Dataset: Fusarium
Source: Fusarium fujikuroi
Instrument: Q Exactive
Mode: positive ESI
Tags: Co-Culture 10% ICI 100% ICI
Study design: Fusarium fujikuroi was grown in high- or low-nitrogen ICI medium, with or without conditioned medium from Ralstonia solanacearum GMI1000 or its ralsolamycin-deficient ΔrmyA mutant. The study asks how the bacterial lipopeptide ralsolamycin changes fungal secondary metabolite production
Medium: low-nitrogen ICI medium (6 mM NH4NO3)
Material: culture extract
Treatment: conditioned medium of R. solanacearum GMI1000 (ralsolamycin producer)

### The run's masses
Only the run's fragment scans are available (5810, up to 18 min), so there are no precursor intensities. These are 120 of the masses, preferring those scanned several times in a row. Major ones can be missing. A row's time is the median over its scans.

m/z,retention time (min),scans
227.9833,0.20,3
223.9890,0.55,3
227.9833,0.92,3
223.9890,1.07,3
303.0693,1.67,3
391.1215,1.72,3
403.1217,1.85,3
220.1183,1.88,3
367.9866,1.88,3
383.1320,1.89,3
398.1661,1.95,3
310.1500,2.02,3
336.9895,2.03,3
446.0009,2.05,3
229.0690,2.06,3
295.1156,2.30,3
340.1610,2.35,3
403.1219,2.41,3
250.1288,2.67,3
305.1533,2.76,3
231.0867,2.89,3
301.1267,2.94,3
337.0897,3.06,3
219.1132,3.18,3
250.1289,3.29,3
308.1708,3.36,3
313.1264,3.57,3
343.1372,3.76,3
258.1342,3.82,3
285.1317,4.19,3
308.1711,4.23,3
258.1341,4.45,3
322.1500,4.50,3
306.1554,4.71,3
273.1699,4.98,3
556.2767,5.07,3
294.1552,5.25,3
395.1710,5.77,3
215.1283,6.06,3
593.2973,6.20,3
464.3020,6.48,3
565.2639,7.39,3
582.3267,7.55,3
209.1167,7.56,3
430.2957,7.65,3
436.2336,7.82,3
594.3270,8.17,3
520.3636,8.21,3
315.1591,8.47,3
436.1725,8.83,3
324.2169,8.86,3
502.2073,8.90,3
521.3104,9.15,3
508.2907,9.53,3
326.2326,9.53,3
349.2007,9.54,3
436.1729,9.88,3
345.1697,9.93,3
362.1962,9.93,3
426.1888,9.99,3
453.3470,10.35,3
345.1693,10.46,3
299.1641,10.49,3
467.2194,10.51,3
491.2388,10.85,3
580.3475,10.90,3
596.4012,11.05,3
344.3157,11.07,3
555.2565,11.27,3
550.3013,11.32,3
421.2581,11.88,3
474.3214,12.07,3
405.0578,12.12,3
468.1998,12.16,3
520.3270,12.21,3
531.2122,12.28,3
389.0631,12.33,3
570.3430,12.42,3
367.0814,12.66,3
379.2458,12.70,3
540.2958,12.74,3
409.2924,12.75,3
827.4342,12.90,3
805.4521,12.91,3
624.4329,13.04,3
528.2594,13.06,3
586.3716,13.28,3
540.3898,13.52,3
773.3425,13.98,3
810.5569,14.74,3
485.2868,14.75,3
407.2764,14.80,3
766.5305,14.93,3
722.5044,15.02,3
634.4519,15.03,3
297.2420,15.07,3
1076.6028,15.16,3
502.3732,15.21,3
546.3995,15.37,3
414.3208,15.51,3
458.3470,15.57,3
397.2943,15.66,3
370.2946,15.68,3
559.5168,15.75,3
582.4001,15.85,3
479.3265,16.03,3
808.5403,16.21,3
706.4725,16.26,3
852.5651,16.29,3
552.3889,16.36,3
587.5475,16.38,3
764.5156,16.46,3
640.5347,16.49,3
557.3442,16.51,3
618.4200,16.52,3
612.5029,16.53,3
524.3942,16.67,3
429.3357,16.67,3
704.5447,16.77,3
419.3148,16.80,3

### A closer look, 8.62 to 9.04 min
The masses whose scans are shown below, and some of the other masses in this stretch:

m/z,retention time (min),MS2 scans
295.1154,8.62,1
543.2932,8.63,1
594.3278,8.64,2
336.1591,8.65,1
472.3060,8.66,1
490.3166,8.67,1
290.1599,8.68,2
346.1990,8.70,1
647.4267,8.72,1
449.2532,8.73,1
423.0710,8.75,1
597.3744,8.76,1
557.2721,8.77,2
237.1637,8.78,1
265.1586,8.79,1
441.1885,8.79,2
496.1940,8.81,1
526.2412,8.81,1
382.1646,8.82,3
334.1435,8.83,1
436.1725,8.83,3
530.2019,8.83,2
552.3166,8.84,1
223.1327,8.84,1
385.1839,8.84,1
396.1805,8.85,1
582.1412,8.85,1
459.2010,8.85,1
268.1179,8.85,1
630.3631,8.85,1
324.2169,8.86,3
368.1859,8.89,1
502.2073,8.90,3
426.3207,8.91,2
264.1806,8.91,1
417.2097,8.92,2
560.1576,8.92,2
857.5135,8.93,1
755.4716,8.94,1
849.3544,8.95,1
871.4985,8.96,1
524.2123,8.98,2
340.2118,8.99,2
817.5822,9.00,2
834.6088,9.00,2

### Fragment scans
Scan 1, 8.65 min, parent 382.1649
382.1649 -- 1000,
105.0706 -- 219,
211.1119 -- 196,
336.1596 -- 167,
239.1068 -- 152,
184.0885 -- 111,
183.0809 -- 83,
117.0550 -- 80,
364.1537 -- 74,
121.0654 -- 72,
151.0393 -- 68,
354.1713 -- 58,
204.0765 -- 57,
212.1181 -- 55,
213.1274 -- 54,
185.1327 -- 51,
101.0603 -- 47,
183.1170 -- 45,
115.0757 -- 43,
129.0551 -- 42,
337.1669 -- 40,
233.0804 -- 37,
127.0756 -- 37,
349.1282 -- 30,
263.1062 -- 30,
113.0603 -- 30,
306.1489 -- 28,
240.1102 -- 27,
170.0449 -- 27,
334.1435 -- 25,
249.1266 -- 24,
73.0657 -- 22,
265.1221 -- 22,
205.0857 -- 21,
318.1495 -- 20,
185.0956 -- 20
Tentative composition C22H24NO5+. Confidence 0.82.
Fragment ions: 73.0657 C4H9O+; 101.0603 C5H9O2+; 105.0706 C8H9+; 113.0603 C6H9O2+; 115.0757 C6H11O2+; 117.0550 C5H9O3+; 127.0756 C7H11O2+; 129.0551 C6H9O3+; 151.0393 C8H7O3+; 170.0449 C7H8NO4+; 183.0809 C13H11O+; 183.1170 C14H15+; 184.0885 C13H12O+•; 185.1327 C14H17+; 205.0857 C12H13O3+; 211.1119 C15H15O+; 213.1274 C15H17O+; 233.0804 C13H13O4+; 239.1068 C16H15O2+; 263.1062 C18H15O2+; 265.1221 C18H17O2+; 306.1489 C20H20NO2+ (loss of C2H4O3); 318.1495 C21H20NO2+ (loss of CH2O2 + H2O); 334.1435 C21H20NO3+ (loss of CH4O2); 336.1596 C21H22NO3+ (loss of CH2O2); 337.1669 C21H23NO3+•; 354.1713 C21H24NO4+ (loss of CO); 364.1537 C22H22NO4+ (loss of H2O); 382.1649 C22H24NO5+ precursor

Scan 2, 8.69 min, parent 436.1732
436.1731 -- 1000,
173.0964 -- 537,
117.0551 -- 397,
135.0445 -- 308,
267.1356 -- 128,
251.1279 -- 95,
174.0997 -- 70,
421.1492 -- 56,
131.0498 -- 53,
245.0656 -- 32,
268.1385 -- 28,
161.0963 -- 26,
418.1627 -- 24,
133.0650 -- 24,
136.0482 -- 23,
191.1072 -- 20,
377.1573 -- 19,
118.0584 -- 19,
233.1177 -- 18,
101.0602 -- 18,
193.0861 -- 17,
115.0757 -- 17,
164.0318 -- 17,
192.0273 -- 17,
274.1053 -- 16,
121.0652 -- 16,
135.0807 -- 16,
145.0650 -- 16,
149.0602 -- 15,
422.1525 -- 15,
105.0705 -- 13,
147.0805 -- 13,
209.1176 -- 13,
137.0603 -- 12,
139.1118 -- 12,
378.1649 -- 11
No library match. Ranked ion formulas (unconfirmed): C20H26N3O8+ 0.11. Low-mass fragments fit 117.0551 C5H9O3+.

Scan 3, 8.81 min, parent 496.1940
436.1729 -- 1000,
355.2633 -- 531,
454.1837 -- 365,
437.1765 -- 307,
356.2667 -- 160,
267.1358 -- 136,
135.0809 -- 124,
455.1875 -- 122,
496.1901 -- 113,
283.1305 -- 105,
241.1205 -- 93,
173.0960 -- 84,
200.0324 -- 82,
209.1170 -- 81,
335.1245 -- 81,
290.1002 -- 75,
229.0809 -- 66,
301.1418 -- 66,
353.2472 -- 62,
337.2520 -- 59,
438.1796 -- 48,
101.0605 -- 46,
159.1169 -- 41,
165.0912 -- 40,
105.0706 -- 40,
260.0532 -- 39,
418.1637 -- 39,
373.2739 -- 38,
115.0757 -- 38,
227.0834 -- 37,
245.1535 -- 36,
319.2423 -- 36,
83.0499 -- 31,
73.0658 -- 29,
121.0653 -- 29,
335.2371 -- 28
C25H31NNaO8+; most likely C25H31NO8 as [M+Na]+. No structure assigned. Confidence 0.95.
Fragment ions: 101.0605 C5H9O2+; 159.1169 C12H15+; 165.0912 C10H13O2+; 173.0960 C12H13O+; 200.0324 C9H7NNaO3+; 209.1170 C12H17O3+; 241.1205 C14H18NaO2+; 267.1358 C16H20NaO2+; 283.1305 C16H20NaO3+; 290.1002 C13H17NNaO5+; 301.1418 C16H22NaO4+; 436.1729 C23H27NNaO6+ (loss of C2H4O2); 454.1837 C23H29NNaO7+ (loss of C2H2O); 496.1901 C25H31NNaO8+ precursor

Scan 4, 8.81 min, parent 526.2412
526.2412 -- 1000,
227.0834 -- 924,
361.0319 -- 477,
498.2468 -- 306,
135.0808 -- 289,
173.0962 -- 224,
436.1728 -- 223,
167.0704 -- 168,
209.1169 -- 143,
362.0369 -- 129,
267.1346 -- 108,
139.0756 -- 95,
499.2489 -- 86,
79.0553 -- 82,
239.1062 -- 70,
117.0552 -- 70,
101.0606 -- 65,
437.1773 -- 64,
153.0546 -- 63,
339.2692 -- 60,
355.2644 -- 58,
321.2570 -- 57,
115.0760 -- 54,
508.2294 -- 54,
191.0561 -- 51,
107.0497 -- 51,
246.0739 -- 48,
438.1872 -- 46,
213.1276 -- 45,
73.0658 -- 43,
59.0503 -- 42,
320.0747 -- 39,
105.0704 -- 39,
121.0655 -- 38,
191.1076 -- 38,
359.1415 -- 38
C27H37NNaO8+; most likely C27H37NO8 as [M+Na]+. No structure assigned. This scan alone may not settle the call. Confidence 0.76.
Fragment ions: 59.0503 C3H7O+; 73.0658 C4H9O+; 79.0553 C6H7+; 101.0606 C5H9O2+; 105.0704 C8H9+; 107.0497 C7H7O+; 115.0760 C6H11O2+; 117.0552 C5H9O3+; 139.0756 C8H11O2+; 153.0546 C8H9O3+; 167.0704 C9H11O3+; 173.0962 C12H13O+; 191.0561 C7H11O6+; 191.1076 C12H15O2+; 209.1169 C12H17O3+; 213.1276 C15H17O+; 246.0739 C11H13NNaO4+; 320.0747 C13H15NNaO7+; 339.2692 C24H35O+; 355.2644 C24H35O2+; 436.1728 C23H27NNaO6+ (loss of C4H10O2); 498.2468 C26H37NNaO7+ (loss of CO); 508.2294 C27H35NNaO7+ (loss of H2O); 526.2412 C27H37NNaO8+ precursor

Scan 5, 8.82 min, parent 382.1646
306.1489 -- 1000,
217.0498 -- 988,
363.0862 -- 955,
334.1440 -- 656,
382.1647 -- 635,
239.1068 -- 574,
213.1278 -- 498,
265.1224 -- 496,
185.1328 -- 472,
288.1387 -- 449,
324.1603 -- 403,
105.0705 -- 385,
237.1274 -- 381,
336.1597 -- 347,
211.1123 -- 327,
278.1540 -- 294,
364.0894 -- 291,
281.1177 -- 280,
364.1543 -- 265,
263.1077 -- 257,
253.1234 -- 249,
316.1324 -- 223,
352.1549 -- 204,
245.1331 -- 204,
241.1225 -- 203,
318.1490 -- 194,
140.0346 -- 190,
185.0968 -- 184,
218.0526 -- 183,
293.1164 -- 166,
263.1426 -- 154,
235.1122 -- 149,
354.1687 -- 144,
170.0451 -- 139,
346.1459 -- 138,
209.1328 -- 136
The ion is C22H24NO5+. Confidence 1.00.
Fragment ions: 105.0705 C8H9+; 140.0346 C6H6NO3+; 170.0451 C7H8NO4+; 185.0968 C13H13O+; 185.1328 C14H17+; 209.1328 C16H17+; 211.1123 C15H15O+; 213.1278 C15H17O+; 217.0498 C12H9O4+; 235.1122 C17H15O+; 237.1274 C17H17O+; 239.1068 C16H15O2+; 241.1225 C16H17O2+; 245.1331 C19H17+; 253.1234 C17H17O2+; 263.1077 C18H15O2+; 263.1426 C19H19O+; 265.1224 C18H17O2+; 278.1540 C19H20NO+; 281.1177 C18H17O3+; 288.1387 C20H18NO+ (loss of C2H6O4); 306.1489 C20H20NO2+ (loss of C2H4O3); 316.1324 C18H20O5+•; 318.1490 C21H20NO2+ (loss of CH2O2 + H2O); 324.1603 C20H22NO3+ (loss of C2H2O2); 334.1440 C21H20NO3+ (loss of CH4O2); 336.1597 C21H22NO3+ (loss of CH2O2); 346.1459 C22H20NO3+ (loss of 2 H2O); 352.1549 C21H22NO4+ (loss of CH2O); 364.1543 C22H22NO4+ (loss of H2O); 382.1647 C22H24NO5+ precursor

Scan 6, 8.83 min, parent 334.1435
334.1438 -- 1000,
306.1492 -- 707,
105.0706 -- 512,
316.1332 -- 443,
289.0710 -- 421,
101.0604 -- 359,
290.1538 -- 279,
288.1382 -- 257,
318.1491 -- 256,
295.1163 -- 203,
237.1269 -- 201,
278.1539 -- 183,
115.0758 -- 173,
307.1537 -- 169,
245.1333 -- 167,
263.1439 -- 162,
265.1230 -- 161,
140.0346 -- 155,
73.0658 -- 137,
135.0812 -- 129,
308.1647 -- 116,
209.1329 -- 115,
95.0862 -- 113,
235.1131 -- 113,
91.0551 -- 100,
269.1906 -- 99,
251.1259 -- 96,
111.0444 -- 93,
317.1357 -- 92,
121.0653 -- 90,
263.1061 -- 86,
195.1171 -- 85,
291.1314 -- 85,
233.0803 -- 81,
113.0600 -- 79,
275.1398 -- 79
The ion is C21H20NO3+. Confidence 0.93.
Fragment ions: 73.0658 C4H9O+; 91.0551 C7H7+; 95.0862 C7H11+; 101.0604 C5H9O2+; 105.0706 C8H9+; 111.0444 C6H7O2+; 113.0600 C6H9O2+; 115.0758 C6H11O2+; 140.0346 C6H6NO3+; 195.1171 C15H15+; 209.1329 C16H17+; 235.1131 C17H15O+ (loss of C4H5NO2); 237.1269 C17H17O+ (loss of C4H3NO2); 245.1333 C19H17+ (loss of C2H3NO3); 263.1061 C18H15O2+ (loss of C3H5NO); 263.1439 C19H19O+ (loss of C2HNO2); 265.1230 C18H17O2+ (loss of C3H3NO); 278.1539 C19H20NO+ (loss of C2O2); 288.1382 C20H18NO+ (loss of CH2O2); 290.1538 C20H20NO+ (loss of CO2); 306.1492 C20H20NO2+ (loss of CO); 316.1332 C21H18NO2+ (loss of H2O); 334.1438 C21H20NO3+ precursor

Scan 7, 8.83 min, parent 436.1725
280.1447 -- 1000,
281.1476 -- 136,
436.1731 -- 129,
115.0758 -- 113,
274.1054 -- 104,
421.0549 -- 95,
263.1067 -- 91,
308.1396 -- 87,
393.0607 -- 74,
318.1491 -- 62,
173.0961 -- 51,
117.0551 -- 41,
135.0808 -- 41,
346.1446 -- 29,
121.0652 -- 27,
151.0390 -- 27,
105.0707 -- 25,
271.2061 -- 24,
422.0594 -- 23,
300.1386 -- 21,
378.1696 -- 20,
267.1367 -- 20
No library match. Ranked ion formulas (unconfirmed): C23H27NNaO6+ 0.10. Low-mass fragments fit 115.0758 C6H11O2+.

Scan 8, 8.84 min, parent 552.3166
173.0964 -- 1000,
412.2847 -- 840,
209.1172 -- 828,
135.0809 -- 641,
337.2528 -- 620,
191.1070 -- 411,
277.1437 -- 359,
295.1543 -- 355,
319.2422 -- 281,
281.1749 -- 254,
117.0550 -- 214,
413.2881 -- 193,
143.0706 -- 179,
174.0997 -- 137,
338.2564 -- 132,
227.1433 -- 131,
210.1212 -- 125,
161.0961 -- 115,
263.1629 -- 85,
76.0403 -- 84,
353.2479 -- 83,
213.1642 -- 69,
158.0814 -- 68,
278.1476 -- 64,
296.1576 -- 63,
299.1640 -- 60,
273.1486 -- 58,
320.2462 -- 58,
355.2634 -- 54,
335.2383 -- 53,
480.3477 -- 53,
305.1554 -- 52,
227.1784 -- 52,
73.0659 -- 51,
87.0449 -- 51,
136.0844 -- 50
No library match. Formula: undetermined. Low-mass fragments fit 117.0550 C5H9O3+, 87.0449 C4H7O2+, 76.0403 C2H6NO2+, 73.0659 C4H9O+.

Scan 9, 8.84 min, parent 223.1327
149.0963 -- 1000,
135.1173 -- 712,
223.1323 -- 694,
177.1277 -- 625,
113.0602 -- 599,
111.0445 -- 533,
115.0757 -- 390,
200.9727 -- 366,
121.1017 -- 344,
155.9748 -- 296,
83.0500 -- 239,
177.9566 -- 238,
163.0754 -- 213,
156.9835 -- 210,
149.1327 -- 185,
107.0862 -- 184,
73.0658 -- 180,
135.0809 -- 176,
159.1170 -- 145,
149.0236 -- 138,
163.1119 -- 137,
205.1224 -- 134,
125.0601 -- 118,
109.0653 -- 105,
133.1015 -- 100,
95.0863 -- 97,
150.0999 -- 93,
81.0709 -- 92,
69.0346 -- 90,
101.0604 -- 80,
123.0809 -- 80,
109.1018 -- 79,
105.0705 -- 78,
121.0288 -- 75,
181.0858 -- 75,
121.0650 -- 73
C13H19O3+; most likely C13H18O3 as [M+H]+. No structure assigned. Confidence 0.85.
Fragment ions: 69.0346 C4H5O+; 73.0658 C4H9O+; 81.0709 C6H9+; 83.0500 C5H7O+; 95.0863 C7H11+; 101.0604 C5H9O2+; 105.0705 C8H9+; 107.0862 C8H11+; 109.0653 C7H9O+; 109.1018 C8H13+; 111.0445 C6H7O2+; 113.0602 C6H9O2+; 115.0757 C6H11O2+; 121.0288 C7H5O2+; 121.1017 C9H13+; 123.0809 C8H11O+; 125.0601 C7H9O2+ (loss of C6H10O); 133.1015 C10H13+ (loss of C3H6O3); 135.1173 C10H15+ (loss of C3H4O3); 149.0963 C10H13O+ (loss of C3H6O2); 149.1327 C11H17+ (loss of C2H2O3); 159.1170 C12H15+ (loss of CH2O2 + H2O); 163.0754 C10H11O2+ (loss of C3H8O); 163.1119 C11H15O+ (loss of C2H4O2); 177.1277 C12H17O+ (loss of CH2O2); 181.0858 C10H13O3+ (loss of C3H6); 205.1224 C13H17O2+ (loss of H2O); 223.1323 C13H19O3+ precursor

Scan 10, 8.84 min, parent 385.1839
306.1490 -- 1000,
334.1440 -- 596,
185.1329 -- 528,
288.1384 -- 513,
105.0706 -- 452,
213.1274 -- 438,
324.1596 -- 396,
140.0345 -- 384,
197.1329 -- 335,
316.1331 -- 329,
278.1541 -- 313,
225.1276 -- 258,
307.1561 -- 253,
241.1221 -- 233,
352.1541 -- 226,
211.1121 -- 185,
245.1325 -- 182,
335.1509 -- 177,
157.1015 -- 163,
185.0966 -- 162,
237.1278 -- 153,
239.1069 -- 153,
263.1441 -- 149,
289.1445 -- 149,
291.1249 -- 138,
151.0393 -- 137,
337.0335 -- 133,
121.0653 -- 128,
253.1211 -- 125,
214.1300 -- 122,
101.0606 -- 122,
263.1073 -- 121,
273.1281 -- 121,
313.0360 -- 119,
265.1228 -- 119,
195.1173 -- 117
Probably not a sample metabolite as such: calcium adduct ion, CaC17H33N2O3S+. Confidence 0.67.

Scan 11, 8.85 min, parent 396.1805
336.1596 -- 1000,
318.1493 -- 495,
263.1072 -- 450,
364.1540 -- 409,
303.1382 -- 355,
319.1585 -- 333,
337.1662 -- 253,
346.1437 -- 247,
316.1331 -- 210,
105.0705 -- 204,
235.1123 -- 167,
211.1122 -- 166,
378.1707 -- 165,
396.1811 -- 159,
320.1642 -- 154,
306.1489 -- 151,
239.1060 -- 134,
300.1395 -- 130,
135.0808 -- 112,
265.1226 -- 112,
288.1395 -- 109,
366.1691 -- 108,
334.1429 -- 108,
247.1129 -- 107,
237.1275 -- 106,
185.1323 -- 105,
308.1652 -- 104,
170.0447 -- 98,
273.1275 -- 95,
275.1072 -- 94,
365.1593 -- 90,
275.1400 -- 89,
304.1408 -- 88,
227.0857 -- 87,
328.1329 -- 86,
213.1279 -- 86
C23H26NO5+; most likely C23H25NO5 as [M+H]+. No structure assigned. Confidence 0.80.
Fragment ions: 105.0705 C8H9+; 170.0447 C7H8NO4+; 185.1323 C14H17+; 211.1122 C15H15O+; 213.1279 C15H17O+; 235.1123 C17H15O+; 237.1275 C17H17O+; 247.1129 C18H15O+; 263.1072 C18H15O2+; 265.1226 C18H17O2+; 273.1275 C20H17O+; 275.1072 C19H15O2+; 288.1395 C20H18NO+; 300.1395 C21H18NO+; 303.1382 C21H19O2+ (loss of C2H7NO3); 306.1489 C20H20NO2+ (loss of C3H6O3); 308.1652 C20H22NO2+ (loss of C3H4O3); 316.1331 C21H18NO2+; 318.1493 C21H20NO2+ (loss of C2H6O3); 319.1585 C21H21NO2+•; 328.1329 C22H18NO2+; 336.1596 C21H22NO3+ (loss of C2H4O2); 346.1437 C22H20NO3+; 364.1540 C22H22NO4+ (loss of CH4O); 366.1691 C22H24NO4+ (loss of CH2O); 378.1707 C23H24NO4+ (loss of H2O); 396.1811 C23H26NO5+ precursor

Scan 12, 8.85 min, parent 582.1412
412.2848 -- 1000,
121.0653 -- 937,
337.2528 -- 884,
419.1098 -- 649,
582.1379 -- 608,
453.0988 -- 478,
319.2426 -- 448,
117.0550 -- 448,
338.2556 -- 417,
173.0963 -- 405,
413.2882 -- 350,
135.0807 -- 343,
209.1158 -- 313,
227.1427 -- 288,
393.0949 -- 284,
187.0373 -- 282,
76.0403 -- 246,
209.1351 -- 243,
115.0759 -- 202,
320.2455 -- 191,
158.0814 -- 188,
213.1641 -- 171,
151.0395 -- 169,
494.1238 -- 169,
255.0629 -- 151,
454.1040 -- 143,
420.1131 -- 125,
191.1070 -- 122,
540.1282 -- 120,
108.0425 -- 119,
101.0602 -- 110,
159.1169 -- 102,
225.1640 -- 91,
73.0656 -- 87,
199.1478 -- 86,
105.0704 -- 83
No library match. Formula: undetermined. Neutral losses: C5H7NO3 to 453.0988. Low-mass fragments fit 159.1169 C12H15+, 117.0550 C5H9O3+, 115.0759 C6H11O2+, 105.0704 C8H9+, 101.0602 C5H9O2+, 76.0403 C2H6NO2+, 73.0656 C4H9O+.

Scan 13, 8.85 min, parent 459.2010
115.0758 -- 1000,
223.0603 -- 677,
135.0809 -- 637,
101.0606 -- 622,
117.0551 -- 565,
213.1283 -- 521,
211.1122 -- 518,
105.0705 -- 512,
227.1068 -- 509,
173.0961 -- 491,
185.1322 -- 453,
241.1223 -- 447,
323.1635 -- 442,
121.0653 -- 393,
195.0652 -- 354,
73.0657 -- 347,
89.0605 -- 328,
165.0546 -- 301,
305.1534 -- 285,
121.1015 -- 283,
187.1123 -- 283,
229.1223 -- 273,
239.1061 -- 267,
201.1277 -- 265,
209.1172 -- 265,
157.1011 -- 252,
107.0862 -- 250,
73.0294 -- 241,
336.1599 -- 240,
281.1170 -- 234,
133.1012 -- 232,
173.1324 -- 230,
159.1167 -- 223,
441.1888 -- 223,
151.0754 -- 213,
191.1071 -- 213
Tentative composition C25H31O8+. Confidence 0.83.
Fragment ions: 73.0294 C3H5O2+; 73.0657 C4H9O+; 89.0605 C4H9O2+; 101.0606 C5H9O2+; 105.0705 C8H9+; 107.0862 C8H11+; 115.0758 C6H11O2+; 117.0551 C5H9O3+; 121.1015 C9H13+; 133.1012 C10H13+; 151.0754 C9H11O2+; 157.1011 C12H13+; 159.1167 C12H15+; 165.0546 C9H9O3+; 173.0961 C12H13O+; 173.1324 C13H17+; 185.1322 C14H17+; 187.1123 C13H15O+; 191.1071 C12H15O2+; 195.0652 C10H11O4+; 201.1277 C14H17O+; 209.1172 C12H17O3+; 211.1122 C15H15O+; 213.1283 C15H17O+; 223.0603 C11H11O5+; 227.1068 C15H15O2+; 229.1223 C15H17O2+; 239.1061 C16H15O2+; 241.1223 C16H17O2+; 281.1170 C18H17O3+; 305.1534 C21H21O2+; 323.1635 C21H23O3+

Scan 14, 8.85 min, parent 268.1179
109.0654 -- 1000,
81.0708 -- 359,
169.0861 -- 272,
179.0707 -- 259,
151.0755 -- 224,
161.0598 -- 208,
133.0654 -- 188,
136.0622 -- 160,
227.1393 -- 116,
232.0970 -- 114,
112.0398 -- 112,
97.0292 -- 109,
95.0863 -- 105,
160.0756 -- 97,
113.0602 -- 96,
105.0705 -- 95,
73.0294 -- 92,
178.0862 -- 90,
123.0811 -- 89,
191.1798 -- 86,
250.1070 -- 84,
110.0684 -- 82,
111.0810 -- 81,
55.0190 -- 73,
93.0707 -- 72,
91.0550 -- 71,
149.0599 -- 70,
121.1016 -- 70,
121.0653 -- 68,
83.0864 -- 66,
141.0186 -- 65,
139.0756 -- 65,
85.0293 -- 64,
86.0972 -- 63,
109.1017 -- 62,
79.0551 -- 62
The ion is C13H18NO5+. Confidence 1.00.
Fragment ions: 55.0190 C3H3O+; 73.0294 C3H5O2+; 79.0551 C6H7+; 81.0708 C6H9+; 83.0864 C6H11+; 85.0293 C4H5O2+; 86.0972 C5H12N+; 91.0550 C7H7+; 93.0707 C7H9+; 95.0863 C7H11+; 97.0292 C5H5O2+; 105.0705 C8H9+; 109.0654 C7H9O+; 109.1017 C8H13+; 111.0810 C7H11O+; 112.0398 C5H6NO2+; 113.0602 C6H9O2+; 121.1016 C9H13+; 123.0811 C8H11O+; 133.0654 C9H9O+; 139.0756 C8H11O2+; 141.0186 C6H5O4+; 149.0599 C9H9O2+; 151.0755 C9H11O2+; 160.0756 C10H10NO+; 161.0598 C10H9O2+; 169.0861 C9H13O3+ (loss of C4H5NO2); 178.0862 C10H12NO2+ (loss of C3H6O3); 179.0707 C10H11O3+ (loss of C3H7NO2); 232.0970 C13H14NO3+ (loss of 2 H2O); 250.1070 C13H16NO4+ (loss of H2O)

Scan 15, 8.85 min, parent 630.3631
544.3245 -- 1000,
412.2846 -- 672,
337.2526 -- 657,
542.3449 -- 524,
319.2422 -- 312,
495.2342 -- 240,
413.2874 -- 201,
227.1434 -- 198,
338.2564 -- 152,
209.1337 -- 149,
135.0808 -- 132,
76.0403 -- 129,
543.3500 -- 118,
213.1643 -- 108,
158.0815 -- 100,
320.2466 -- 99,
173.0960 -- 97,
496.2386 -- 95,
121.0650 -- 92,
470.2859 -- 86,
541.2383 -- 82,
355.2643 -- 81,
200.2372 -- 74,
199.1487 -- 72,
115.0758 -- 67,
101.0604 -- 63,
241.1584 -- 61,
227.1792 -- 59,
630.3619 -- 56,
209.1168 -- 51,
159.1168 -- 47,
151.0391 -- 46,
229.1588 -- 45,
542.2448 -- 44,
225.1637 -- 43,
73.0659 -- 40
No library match. Formula: undetermined. Low-mass fragments fit 115.0758 C6H11O2+, 101.0604 C5H9O2+, 76.0403 C2H6NO2+.

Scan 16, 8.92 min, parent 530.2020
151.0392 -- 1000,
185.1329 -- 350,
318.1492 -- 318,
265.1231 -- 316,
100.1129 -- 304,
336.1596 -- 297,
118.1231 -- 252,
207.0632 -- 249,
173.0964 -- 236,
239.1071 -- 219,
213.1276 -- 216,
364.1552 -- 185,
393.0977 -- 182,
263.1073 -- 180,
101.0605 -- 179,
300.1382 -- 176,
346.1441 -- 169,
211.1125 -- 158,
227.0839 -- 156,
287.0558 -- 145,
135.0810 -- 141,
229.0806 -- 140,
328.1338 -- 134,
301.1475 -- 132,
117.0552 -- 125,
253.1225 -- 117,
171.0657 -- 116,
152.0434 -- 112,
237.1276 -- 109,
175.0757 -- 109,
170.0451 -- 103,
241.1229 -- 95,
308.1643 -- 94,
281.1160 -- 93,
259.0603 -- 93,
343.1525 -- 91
C27H32NO10+; most likely C27H31NO10 as [M+H]+. No structure assigned. Confidence 0.92.
Fragment ions: 100.1129 C6H14N+; 101.0605 C5H9O2+; 117.0552 C5H9O3+; 118.1231 C6H16NO+; 151.0392 C8H7O3+; 170.0451 C7H8NO4+; 171.0657 C8H11O4+; 173.0964 C12H13O+; 175.0757 C11H11O2+; 185.1329 C14H17+; 211.1125 C15H15O+; 213.1276 C15H17O+; 237.1276 C17H17O+; 239.1071 C16H15O2+; 241.1229 C16H17O2+; 253.1225 C17H17O2+; 259.0603 C14H11O5+; 263.1073 C18H15O2+; 265.1231 C18H17O2+; 287.0558 C15H11O6+; 300.1382 C21H18NO+; 301.1475 C21H19NO+•; 308.1643 C20H22NO2+; 318.1492 C21H20NO2+; 336.1596 C21H22NO3+; 346.1441 C22H20NO3+; 364.1552 C22H22NO4+

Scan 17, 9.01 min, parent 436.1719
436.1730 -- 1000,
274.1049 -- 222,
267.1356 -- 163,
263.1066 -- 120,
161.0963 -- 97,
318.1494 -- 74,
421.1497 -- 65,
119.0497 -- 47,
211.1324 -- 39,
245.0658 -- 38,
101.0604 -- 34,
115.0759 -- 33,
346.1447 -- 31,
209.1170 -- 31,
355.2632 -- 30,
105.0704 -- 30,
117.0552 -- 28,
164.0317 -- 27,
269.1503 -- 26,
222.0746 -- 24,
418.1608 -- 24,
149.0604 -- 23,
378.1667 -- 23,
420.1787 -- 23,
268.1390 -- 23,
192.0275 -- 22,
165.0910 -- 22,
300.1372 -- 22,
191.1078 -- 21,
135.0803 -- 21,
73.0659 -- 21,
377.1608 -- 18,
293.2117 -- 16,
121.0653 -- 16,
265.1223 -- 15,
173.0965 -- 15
Tentative composition C23H27NNaO6+. Another ion of the same compound would help confirm this. Confidence 0.50.
Fragment ions: 73.0659 C4H9O+; 101.0604 C5H9O2+; 105.0704 C8H9+; 115.0759 C6H11O2+; 117.0552 C5H9O3+; 119.0497 C8H7O+; 149.0604 C9H9O2+; 161.0963 C11H13O+; 164.0317 C6H7NNaO3+; 165.0910 C10H13O2+; 173.0965 C12H13O+; 191.1078 C12H15O2+; 192.0275 C7H7NNaO4+; 209.1170 C12H17O3+; 211.1324 C12H19O3+; 222.0746 C9H13NNaO4+; 245.0658 C11H12NNaO4+•; 263.1066 C18H15O2+; 265.1223 C18H17O2+; 267.1356 C16H20NaO2+; 274.1049 C13H17NNaO4+; 300.1372 C19H19NNaO+; 318.1494 C21H20NO2+; 346.1447 C22H20NO3+; 378.1667 C21H25NNaO4+ (loss of C2H2O2); 421.1497 C22H24NNaO6+•; 436.1730 C23H27NNaO6+ precursor

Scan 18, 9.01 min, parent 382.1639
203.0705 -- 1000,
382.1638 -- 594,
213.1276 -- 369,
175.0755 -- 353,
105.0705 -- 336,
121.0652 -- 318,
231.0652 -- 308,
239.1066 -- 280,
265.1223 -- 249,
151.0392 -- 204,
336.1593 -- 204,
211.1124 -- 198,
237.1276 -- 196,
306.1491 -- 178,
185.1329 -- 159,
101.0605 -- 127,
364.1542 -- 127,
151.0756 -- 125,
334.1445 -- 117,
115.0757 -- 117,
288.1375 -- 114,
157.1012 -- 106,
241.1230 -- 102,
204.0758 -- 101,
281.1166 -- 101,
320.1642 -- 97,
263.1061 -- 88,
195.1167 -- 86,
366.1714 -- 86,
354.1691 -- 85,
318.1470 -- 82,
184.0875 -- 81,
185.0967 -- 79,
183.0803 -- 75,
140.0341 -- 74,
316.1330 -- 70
C22H24NO5+; most likely C22H23NO5 as [M+H]+. No structure assigned. Confidence 0.93. Likely class: Coumarins and derivatives.
Fragment ions: 101.0605 C5H9O2+; 105.0705 C8H9+; 115.0757 C6H11O2+; 140.0341 C6H6NO3+; 151.0392 C8H7O3+; 151.0756 C9H11O2+; 157.1012 C12H13+; 175.0755 C11H11O2+; 183.0803 C13H11O+; 185.0967 C13H13O+; 185.1329 C14H17+; 195.1167 C15H15+; 203.0705 C12H11O3+; 211.1124 C15H15O+; 213.1276 C15H17O+; 231.0652 C13H11O4+; 237.1276 C17H17O+; 239.1066 C16H15O2+; 241.1230 C16H17O2+; 263.1061 C18H15O2+; 265.1223 C18H17O2+; 281.1166 C18H17O3+; 288.1375 C17H20O4+•; 306.1491 C20H20NO2+ (loss of C2H4O3); 316.1330 C21H18NO2+; 320.1642 C21H22NO2+ (loss of CH2O3); 334.1445 C21H20NO3+ (loss of CH4O2); 336.1593 C21H22NO3+ (loss of CH2O2); 354.1691 C21H24NO4+ (loss of CO); 364.1542 C22H22NO4+ (loss of H2O); 382.1638 C22H24NO5+ precursor

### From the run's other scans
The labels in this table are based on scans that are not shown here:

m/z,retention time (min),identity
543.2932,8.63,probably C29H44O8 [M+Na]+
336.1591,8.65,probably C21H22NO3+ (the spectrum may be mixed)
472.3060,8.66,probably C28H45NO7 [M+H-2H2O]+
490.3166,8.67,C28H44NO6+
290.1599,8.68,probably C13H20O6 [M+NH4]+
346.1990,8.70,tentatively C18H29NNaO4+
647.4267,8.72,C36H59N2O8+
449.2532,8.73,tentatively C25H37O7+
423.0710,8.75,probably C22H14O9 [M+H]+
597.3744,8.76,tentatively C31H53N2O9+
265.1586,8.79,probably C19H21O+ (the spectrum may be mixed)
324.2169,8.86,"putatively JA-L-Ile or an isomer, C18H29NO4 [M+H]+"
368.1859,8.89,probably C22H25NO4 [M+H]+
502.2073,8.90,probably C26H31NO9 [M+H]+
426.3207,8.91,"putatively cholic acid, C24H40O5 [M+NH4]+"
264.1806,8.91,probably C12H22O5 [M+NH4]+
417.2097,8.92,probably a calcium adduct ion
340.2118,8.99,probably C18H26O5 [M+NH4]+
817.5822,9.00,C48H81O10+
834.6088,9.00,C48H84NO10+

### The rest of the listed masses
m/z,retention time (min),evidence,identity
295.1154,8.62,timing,probably [M+Na]+ of the molecule that gives 290.1599 (C13H20O6)
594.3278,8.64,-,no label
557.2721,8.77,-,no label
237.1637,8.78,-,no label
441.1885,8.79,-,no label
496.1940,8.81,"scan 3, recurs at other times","probably C25H31NO8 [M+Na]+ (perhaps background, or a peak's tail)"
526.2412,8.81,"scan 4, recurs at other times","probably C27H37NO8 [M+Na]+ (perhaps background, or a peak's tail)"
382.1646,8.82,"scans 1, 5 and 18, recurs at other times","probably C22H23NO5 [M+H]+ (perhaps background, or a peak's tail)"
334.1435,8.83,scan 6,C21H20NO3+
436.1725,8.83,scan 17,tentatively C23H27NNaO6+
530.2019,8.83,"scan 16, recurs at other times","probably C27H31NO10 [M+H]+ (perhaps background, or a peak's tail)"
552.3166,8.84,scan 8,no label
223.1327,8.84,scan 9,probably C13H18O3 [M+H]+
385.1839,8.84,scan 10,probably a calcium adduct ion
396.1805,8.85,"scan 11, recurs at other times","probably C23H25NO5 [M+H]+ (perhaps background, or a peak's tail)"
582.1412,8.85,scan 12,no label
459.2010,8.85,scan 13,tentatively C25H31O8+
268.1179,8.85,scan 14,C13H18NO5+
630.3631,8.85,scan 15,no label
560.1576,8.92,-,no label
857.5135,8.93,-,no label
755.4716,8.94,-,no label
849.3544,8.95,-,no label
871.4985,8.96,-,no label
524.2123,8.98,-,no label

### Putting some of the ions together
- At 8.68 min, 2 masses probably come from one molecule, C13H20O6: 290.1599 [M+NH4]+ and 295.1154 [M+Na]+.